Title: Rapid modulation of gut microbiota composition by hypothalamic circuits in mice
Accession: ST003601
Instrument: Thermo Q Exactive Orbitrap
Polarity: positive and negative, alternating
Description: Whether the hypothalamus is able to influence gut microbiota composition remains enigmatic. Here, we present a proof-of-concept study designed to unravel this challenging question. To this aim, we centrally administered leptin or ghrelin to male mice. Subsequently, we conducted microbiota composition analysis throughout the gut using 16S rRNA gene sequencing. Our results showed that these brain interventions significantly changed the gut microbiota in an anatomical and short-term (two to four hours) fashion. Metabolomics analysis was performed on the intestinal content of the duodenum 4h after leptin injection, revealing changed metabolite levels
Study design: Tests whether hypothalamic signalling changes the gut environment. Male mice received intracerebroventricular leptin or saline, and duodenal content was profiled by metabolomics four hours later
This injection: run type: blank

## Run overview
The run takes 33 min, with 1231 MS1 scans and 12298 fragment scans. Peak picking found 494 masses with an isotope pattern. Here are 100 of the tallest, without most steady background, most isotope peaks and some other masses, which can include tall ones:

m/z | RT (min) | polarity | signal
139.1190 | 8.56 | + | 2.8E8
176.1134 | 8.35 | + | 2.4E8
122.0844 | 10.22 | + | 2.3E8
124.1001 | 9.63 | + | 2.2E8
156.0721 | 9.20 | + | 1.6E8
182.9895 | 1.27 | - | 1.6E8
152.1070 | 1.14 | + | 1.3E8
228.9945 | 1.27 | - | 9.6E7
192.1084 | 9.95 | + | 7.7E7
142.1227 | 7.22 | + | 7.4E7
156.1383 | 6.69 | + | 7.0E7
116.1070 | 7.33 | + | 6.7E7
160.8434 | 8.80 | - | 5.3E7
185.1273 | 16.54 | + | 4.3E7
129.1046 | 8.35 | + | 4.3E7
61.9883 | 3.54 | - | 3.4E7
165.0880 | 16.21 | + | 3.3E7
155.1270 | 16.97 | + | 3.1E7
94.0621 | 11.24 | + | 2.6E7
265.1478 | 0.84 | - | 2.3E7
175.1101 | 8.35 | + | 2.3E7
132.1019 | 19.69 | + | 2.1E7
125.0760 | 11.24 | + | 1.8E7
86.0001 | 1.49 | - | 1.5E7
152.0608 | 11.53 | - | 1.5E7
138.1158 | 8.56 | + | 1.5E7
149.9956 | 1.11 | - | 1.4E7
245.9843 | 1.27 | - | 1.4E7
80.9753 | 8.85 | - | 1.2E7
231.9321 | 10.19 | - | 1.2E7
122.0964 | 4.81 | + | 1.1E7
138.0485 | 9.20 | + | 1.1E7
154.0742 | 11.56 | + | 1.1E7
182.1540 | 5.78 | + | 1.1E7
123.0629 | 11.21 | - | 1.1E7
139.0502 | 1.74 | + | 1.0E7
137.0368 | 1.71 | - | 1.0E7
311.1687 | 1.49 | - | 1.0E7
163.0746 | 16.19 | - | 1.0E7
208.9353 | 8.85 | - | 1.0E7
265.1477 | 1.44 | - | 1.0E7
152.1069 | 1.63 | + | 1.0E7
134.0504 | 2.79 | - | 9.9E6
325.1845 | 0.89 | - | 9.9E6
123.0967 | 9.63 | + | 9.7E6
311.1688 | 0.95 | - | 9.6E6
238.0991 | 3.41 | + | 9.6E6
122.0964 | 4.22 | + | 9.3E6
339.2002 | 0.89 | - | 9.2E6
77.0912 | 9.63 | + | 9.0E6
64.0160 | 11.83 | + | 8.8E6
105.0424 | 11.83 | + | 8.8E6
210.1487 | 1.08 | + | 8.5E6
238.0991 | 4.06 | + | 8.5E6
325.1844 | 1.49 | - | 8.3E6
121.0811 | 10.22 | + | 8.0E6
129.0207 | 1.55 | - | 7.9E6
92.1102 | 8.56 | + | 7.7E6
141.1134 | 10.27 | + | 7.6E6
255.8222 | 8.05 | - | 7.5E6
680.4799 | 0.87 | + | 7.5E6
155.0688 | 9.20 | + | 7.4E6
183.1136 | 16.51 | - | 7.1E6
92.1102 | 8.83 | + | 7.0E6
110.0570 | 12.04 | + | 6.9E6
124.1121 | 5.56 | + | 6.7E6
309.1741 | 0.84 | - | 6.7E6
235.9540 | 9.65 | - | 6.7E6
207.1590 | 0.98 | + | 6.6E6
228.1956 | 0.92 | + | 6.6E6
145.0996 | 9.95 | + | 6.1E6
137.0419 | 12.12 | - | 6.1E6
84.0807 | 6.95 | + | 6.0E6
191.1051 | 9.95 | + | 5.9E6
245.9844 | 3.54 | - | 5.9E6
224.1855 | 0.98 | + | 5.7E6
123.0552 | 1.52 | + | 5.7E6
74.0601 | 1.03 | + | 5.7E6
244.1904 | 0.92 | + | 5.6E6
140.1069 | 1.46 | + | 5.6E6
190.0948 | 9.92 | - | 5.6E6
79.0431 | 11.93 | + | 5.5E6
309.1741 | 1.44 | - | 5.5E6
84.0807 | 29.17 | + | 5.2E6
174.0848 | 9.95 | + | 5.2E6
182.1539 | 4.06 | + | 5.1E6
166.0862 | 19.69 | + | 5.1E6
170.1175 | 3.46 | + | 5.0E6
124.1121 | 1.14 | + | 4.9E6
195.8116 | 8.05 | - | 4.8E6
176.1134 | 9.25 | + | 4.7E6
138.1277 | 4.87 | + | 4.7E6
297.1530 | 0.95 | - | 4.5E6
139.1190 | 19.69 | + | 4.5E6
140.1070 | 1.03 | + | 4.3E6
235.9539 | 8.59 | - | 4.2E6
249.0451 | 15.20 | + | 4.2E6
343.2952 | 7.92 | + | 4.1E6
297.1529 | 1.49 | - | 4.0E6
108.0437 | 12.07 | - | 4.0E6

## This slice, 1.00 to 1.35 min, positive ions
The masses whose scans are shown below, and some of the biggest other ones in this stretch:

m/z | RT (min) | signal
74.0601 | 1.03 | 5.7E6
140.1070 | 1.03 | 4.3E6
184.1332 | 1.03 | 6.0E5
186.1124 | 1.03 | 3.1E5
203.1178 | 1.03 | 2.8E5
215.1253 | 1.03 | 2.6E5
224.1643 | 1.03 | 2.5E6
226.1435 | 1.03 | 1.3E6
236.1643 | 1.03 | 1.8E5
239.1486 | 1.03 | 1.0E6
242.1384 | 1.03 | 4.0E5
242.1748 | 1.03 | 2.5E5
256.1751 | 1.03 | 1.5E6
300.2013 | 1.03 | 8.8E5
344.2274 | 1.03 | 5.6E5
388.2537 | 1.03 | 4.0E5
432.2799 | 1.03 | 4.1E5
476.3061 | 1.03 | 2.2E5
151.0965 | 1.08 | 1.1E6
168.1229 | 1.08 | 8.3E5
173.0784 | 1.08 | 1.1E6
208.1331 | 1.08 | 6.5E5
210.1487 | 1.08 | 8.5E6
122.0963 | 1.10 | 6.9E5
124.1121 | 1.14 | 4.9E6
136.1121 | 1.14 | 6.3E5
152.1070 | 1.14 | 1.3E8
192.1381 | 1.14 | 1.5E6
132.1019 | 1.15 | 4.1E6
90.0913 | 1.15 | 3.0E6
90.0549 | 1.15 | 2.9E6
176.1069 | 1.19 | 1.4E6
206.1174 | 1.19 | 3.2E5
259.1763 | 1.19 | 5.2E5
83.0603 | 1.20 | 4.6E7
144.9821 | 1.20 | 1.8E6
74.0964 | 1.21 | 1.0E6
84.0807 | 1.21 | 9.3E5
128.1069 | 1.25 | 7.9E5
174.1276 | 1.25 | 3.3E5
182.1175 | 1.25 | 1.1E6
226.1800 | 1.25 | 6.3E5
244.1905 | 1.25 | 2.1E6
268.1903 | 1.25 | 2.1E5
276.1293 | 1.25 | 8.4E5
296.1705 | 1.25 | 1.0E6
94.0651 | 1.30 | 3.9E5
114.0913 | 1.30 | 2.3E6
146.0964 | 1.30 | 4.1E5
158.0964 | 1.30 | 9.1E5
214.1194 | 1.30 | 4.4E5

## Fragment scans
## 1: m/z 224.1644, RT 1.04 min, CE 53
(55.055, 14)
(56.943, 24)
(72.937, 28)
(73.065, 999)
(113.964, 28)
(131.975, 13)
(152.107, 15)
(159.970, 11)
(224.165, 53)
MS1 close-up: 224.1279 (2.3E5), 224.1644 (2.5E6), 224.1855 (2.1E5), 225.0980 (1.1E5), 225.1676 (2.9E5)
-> Ion formula C13H22NO2+; adduct and structure open. (p = 0.98).
Assigned peaks: 224.165 C13H22NO2+ precursor | 73.065 C4H9O+ (loss of C9H13NO)

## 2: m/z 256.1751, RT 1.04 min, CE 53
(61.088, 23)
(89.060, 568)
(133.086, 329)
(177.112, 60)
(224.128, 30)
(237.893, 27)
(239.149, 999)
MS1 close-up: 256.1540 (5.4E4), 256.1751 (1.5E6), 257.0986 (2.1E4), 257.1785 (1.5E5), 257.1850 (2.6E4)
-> pentaethylene glycol, OCCOCCOCCOCCOCCO; C10H22O6, [M+NH4]+. No standard was run. (p = 0.90). Likely class: Organooxygen compounds.
Candidates for C10H22O6 [M+NH4]+, with the chance of each: pentaethylene glycol, OCCOCCOCCOCCOCCO: 0.90 | other: 0.10
Assigned peaks: 239.149 C10H23O6+ (loss of NH3) | 177.112 C8H17O4+ from *CCOCCOCCOCCO | 133.086 C6H13O3+ from *CCOCCOCCO | 89.060 C4H9O2+ from *CCOCCO

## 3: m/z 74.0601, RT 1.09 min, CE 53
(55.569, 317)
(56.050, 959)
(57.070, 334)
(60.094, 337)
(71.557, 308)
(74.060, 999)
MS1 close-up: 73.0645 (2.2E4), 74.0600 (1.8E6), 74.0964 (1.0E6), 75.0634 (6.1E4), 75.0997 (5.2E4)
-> Ion formula C3H8NO+; adduct and structure open. This scan alone may not settle the call.

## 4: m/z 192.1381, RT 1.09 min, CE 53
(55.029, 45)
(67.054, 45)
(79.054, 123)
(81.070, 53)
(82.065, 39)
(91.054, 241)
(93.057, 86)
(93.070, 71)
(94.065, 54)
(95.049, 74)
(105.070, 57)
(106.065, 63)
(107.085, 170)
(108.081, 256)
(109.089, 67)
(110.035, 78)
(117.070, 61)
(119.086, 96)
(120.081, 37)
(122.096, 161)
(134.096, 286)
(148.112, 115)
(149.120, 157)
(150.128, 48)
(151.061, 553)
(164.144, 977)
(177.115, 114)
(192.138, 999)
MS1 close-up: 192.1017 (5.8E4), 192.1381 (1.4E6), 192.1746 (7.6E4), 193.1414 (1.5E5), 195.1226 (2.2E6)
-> C12H18NO+; most likely C12H17NO as [M+H]+. No structure assigned. (p = 0.77).
Assigned peaks: 192.138 C12H18NO+ precursor | 164.144 C11H18N+ (loss of CO) | 150.128 C10H16N+ (loss of C2H2O) | 149.120 C10H15N+• | 148.112 C10H14N+ (loss of C2H4O) | 134.096 C9H12N+ (loss of C3H6O) | 122.096 C8H12N+ (loss of C4H6O) | 119.086 C9H11+ (loss of C3H7NO) | 117.070 C9H9+ (loss of C3H9NO) | 108.081 C7H10N+ (loss of C5H8O) | 107.085 C8H11+ (loss of C4H7NO) | 106.065 C7H8N+ (loss of C5H10O) | 105.070 C8H9+ (loss of C4H9NO) | 95.049 C6H7O+ (loss of C6H11N) | 94.065 C6H8N+ (loss of C6H10O) | 93.070 C7H9+ (loss of C5H9NO) | 91.054 C7H7+ (loss of C5H11NO) | 82.065 C5H8N+ (loss of C7H10O) | 81.070 C6H9+ (loss of C6H9NO) | 79.054 C6H7+ (loss of C6H11NO) | 67.054 C5H7+ (loss of C7H11NO)

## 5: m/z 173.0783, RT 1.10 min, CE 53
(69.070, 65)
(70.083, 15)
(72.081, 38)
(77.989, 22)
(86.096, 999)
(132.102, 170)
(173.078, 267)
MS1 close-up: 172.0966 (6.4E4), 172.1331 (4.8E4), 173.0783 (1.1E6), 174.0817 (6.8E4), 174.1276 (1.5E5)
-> Unassigned.

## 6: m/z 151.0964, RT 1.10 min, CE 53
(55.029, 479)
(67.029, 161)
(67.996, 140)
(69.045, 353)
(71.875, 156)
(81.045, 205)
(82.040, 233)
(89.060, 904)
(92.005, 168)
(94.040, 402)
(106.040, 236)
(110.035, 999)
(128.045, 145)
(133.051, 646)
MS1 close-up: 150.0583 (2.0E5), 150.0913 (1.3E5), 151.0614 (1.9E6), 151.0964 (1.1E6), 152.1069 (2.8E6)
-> Ion formula C6H15O4+; adduct and structure open. The spectrum may be mixed.

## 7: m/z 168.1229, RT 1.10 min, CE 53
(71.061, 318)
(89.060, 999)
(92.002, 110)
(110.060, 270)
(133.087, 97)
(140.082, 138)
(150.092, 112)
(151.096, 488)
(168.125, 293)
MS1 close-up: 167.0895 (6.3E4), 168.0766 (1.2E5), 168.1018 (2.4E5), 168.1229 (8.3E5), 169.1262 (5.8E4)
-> Elutes with scan 6, and together they fit one molecule, C6H14O4, as [M+H]+ there and [M+NH4]+ here. Likely Triethylene glycol, OCCOCCOCCO (C6H14O4, [M+NH4]+). (p = 0.76). Likely class: Organooxygen compounds.
Candidates for C6H14O4 [M+NH4]+, with the chance of each: Triethylene glycol, OCCOCCOCCO: 0.76 | other: 0.24
Assigned peaks: 168.125 C6H18NO4+ precursor | 151.096 C6H15O4+ (loss of NH3) | 133.087 C6H13O3+ (loss of H2O + NH3) | 89.060 C4H9O2+ from *CCOCCO

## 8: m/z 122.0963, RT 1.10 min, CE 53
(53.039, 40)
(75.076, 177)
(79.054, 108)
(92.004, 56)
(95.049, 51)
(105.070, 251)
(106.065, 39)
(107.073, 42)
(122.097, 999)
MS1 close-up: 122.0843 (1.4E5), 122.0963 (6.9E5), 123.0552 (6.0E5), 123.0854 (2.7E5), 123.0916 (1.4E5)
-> Tentatively Phenethylamine, NCCc1ccccc1 or a related isomer (C8H11N, [M+H]+). (p = 0.56).
Candidates for C8H11N [M+H]+, with the chance of each: Phenethylamine, NCCc1ccccc1: 0.28 | Phenylethylamine, CC(N)c1ccccc1: 0.03 | other: 0.69
Assigned peaks: 122.097 C8H12N+ precursor | 106.065 C7H8N+ (loss of CH4) | 105.070 C8H9+ (loss of NH3) | 79.054 C6H7+ (loss of C2H5N) | 53.039 C4H5+ (loss of C4H7N)

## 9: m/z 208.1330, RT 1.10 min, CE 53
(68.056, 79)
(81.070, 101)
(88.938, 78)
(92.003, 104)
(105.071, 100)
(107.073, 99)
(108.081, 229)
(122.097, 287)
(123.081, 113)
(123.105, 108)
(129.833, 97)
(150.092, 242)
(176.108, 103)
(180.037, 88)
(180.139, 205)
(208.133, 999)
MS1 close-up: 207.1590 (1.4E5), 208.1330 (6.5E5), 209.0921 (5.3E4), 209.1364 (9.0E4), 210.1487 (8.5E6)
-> Ion formula C12H18NO2+; adduct and structure open. (p = 0.95).
Assigned peaks: 208.133 C12H18NO2+ precursor | 180.139 C11H18NO+ (loss of CO) | 176.108 C11H14NO+ (loss of CH4O) | 150.092 C9H12NO+ (loss of C3H6O) | 123.081 C8H11O+ (loss of C4H7NO) | 122.097 C8H12N+ (loss of C4H6O2) | 108.081 C7H10N+ (loss of C5H8O2) | 107.073 C7H9N+• | 105.071 C8H9+ (loss of C4H9NO2) | 81.070 C6H9+ (loss of C6H9NO2)

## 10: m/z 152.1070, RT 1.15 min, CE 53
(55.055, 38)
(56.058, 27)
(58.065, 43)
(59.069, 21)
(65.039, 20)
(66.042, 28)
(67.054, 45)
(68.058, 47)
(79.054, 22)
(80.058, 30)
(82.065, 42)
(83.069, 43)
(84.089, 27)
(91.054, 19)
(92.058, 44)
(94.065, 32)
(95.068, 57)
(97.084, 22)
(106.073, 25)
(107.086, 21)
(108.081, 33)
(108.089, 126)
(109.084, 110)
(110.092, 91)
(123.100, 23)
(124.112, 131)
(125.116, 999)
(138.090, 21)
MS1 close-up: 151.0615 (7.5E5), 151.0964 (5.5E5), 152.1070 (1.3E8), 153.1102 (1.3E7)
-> Ion formula C9H14NO+; adduct and structure open. This scan alone may not settle the call. Some main peaks are unassigned, so the spectrum may be mixed.

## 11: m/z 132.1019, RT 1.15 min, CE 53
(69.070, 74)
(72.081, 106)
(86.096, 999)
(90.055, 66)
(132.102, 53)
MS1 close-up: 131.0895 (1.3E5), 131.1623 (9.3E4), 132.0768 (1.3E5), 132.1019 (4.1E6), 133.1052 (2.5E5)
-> Tentatively Leucine, CC(C)CC(N)C(=O)O or a related isomer (C6H13NO2, [M+H]+). (p = 0.55). Likely class: Carboxylic acids and derivatives.
Candidates for C6H13NO2 [M+H]+, with the chance of each: Leucine, CC(C)CC(N)C(=O)O: 0.28 | Isoleucine, CCC(C)C(N)C(=O)O: 0.09 | other: 0.63
Assigned peaks: 132.102 C6H14NO2+ precursor | 90.055 C3H8NO2+ (loss of C3H6) | 86.096 C5H12N+ (loss of CH2O2) | 72.081 C4H10N+ (loss of C2H4O2) | 69.070 C5H9+ (loss of CH5NO2)

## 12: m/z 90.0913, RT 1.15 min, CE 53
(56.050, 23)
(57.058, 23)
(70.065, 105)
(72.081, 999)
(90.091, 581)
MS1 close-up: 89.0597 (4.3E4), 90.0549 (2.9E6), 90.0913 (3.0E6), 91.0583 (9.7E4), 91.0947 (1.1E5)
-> Likely Dimethylethanolamine, CN(C)CCO (C4H11NO, [M+H]+). (p = 0.77). Likely class: Organonitrogen compounds.
Candidates for C4H11NO [M+H]+, with the chance of each: Dimethylethanolamine, CN(C)CCO: 0.77 | other: 0.23
Assigned peaks: 90.091 C4H12NO+ precursor | 72.081 C4H10N+ (loss of H2O)

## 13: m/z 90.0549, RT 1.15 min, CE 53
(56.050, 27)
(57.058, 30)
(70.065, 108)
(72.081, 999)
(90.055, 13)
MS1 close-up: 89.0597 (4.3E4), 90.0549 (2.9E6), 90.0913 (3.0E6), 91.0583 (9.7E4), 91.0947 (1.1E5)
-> Ion formula C3H8NO2+; adduct and structure open. Some main peaks are unassigned, so the spectrum may be mixed. The spectrum may be mixed.

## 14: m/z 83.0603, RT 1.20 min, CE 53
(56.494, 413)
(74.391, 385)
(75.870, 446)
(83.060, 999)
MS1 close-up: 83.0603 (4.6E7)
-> Tentative composition C4H7N2+. This scan alone may not settle the call. Some main peaks are unassigned, so the spectrum may be mixed.

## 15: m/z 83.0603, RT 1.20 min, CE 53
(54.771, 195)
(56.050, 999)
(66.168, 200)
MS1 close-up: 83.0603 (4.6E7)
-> C4H7N2+; most likely C4H6N2 as [M+H]+. No structure assigned. This scan alone may not settle the call. (p = 0.77).
Candidates for C4H6N2 [M+H]+, with the chance of each: Fomepizole, Cc1cn[nH]c1: 0.19 | 1-Methylimidazole, Cn1ccnc1: 0.06 | other: 0.75
Assigned peaks: 56.050 C3H6N+ (loss of HCN)

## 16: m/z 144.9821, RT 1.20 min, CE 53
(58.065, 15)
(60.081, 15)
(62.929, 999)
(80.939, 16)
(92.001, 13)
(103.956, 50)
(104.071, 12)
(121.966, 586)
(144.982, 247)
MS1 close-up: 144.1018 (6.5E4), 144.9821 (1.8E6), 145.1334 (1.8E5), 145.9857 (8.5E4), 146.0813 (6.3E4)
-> Likely inorganic or metal-containing ion. (p = 0.80)

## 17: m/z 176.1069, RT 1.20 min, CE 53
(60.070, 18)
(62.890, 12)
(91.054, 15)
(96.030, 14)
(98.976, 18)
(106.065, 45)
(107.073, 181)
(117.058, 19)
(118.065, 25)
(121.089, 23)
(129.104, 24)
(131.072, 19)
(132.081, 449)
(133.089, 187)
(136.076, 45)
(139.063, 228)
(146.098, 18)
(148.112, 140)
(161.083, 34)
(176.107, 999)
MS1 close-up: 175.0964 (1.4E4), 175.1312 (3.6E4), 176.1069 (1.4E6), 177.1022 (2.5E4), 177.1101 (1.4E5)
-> Ion formula C11H14NO+; adduct and structure open. (p = 0.99).
Assigned peaks: 176.107 C11H14NO+ precursor | 148.112 C10H14N+ (loss of CO) | 136.076 C8H10NO+ (loss of C3H4) | 132.081 C9H10N+ (loss of C2H4O) | 118.065 C8H8N+ (loss of C3H6O) | 107.073 C7H9N+• | 106.065 C7H8N+ (loss of C4H6O)

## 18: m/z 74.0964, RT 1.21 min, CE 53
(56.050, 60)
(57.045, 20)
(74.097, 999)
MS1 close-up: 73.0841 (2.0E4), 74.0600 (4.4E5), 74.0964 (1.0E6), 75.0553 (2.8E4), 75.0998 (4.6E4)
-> Ion formula C4H12N+; adduct and structure open. This scan alone may not settle the call.

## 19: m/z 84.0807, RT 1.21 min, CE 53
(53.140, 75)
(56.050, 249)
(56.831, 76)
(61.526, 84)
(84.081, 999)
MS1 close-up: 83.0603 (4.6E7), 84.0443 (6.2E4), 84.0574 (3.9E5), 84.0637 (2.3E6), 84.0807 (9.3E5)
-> C5H10N+; most likely C5H9N as [M+H]+. No structure assigned. This scan alone may not settle the call. (p = 0.72) The spectrum may be mixed.
Candidates for C5H9N [M+H]+, with the chance of each: Pentanenitrile, CCCCC#N: 0.29 | 2-Methylbutyronitrile, CCC(C)C#N: 0.03 | other: 0.68
Assigned peaks: 84.081 C5H10N+ precursor | 56.050 C3H6N+ (loss of C2H4)

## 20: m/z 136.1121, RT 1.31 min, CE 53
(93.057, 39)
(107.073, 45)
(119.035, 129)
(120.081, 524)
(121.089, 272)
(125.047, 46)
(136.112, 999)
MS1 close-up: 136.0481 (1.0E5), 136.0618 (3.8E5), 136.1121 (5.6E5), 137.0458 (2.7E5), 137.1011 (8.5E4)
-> Ion formula C9H14N+; adduct and structure open. (p = 0.99).
Assigned peaks: 136.112 C9H14N+ precursor | 121.089 C8H11N+• | 120.081 C8H10N+ (loss of CH4)

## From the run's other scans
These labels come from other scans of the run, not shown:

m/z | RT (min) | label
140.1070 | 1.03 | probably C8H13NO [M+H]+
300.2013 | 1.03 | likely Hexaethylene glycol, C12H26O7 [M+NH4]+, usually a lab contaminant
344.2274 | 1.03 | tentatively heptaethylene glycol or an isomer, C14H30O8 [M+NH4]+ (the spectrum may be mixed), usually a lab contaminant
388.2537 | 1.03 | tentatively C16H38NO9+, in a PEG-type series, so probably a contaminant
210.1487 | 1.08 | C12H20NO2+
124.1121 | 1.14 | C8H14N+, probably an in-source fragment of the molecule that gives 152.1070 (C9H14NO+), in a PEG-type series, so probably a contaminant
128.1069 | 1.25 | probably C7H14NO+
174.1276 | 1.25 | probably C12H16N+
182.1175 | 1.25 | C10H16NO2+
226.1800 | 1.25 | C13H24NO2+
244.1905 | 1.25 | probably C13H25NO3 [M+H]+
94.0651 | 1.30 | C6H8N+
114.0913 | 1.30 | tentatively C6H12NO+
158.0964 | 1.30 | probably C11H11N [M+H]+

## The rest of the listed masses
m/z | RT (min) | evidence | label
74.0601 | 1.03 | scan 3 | probably C3H8NO+
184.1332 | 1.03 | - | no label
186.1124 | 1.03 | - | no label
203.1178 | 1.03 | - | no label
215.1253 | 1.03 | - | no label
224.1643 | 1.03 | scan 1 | C13H22NO2+
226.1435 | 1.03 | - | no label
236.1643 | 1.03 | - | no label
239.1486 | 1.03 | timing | probably [M+H]+ of the molecule that gives 256.1751 (pentaethylene glycol), usually a lab contaminant
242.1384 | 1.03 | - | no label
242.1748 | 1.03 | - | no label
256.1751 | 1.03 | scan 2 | pentaethylene glycol, C10H22O6 [M+NH4]+, usually a lab contaminant
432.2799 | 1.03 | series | probably an ethoxylated polymer, one of a series 44.026 Da apart in neutral mass
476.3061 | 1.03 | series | probably an ethoxylated polymer, one of a series 44.026 Da apart in neutral mass
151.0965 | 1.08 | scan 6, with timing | probably [M+H]+ of the molecule that gives 168.1229 (likely Triethylene glycol), usually a lab contaminant
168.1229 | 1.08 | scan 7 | likely Triethylene glycol, C6H14O4 [M+NH4]+, usually a lab contaminant
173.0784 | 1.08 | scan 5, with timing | probably [M+Na]+ of the molecule that gives 168.1229 (likely Triethylene glycol), usually a lab contaminant
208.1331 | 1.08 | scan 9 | C12H18NO2+
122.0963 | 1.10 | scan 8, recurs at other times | tentatively Phenethylamine or an isomer, C8H11N [M+H]+ (perhaps background, or a peak's tail)
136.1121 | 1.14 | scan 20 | C9H14N+
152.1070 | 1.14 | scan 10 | probably C9H14NO+ (the spectrum may be mixed), in a PEG-type series, so probably a contaminant
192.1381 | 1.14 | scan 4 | probably C12H17NO [M+H]+
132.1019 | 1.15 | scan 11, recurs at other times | tentatively Leucine or an isomer, C6H13NO2 [M+H]+ (perhaps background, or a peak's tail)
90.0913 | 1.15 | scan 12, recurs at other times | likely Dimethylethanolamine, C4H11NO [M+H]+ (perhaps background, or a peak's tail)
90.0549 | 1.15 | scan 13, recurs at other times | probably C3H8NO2+ (the spectrum may be mixed) (perhaps background, or a peak's tail)
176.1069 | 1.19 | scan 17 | C11H14NO+
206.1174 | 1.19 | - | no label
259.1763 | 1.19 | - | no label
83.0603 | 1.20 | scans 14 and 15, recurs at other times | probably C4H6N2 [M+H]+ (perhaps background, or a peak's tail)
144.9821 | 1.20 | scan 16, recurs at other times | probably an inorganic or metal-containing ion (perhaps background, or a peak's tail)
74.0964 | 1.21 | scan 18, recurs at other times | probably C4H12N+ (perhaps background, or a peak's tail)
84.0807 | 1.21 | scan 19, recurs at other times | probably C5H9N [M+H]+ (the spectrum may be mixed) (perhaps background, or a peak's tail)
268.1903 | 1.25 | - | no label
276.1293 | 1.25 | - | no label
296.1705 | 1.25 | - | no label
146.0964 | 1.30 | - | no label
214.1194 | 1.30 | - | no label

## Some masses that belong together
- At 1.03 min, 2 masses probably come from one molecule, pentaethylene glycol (C10H22O6), usually a lab contaminant: 256.1751 [M+NH4]+ and 239.1486 [M+H]+.
- At 1.08 min, 3 masses probably come from one molecule, likely Triethylene glycol (C6H14O4), usually a lab contaminant: 168.1229 [M+NH4]+, 151.0965 [M+H]+ and 173.0784 [M+Na]+.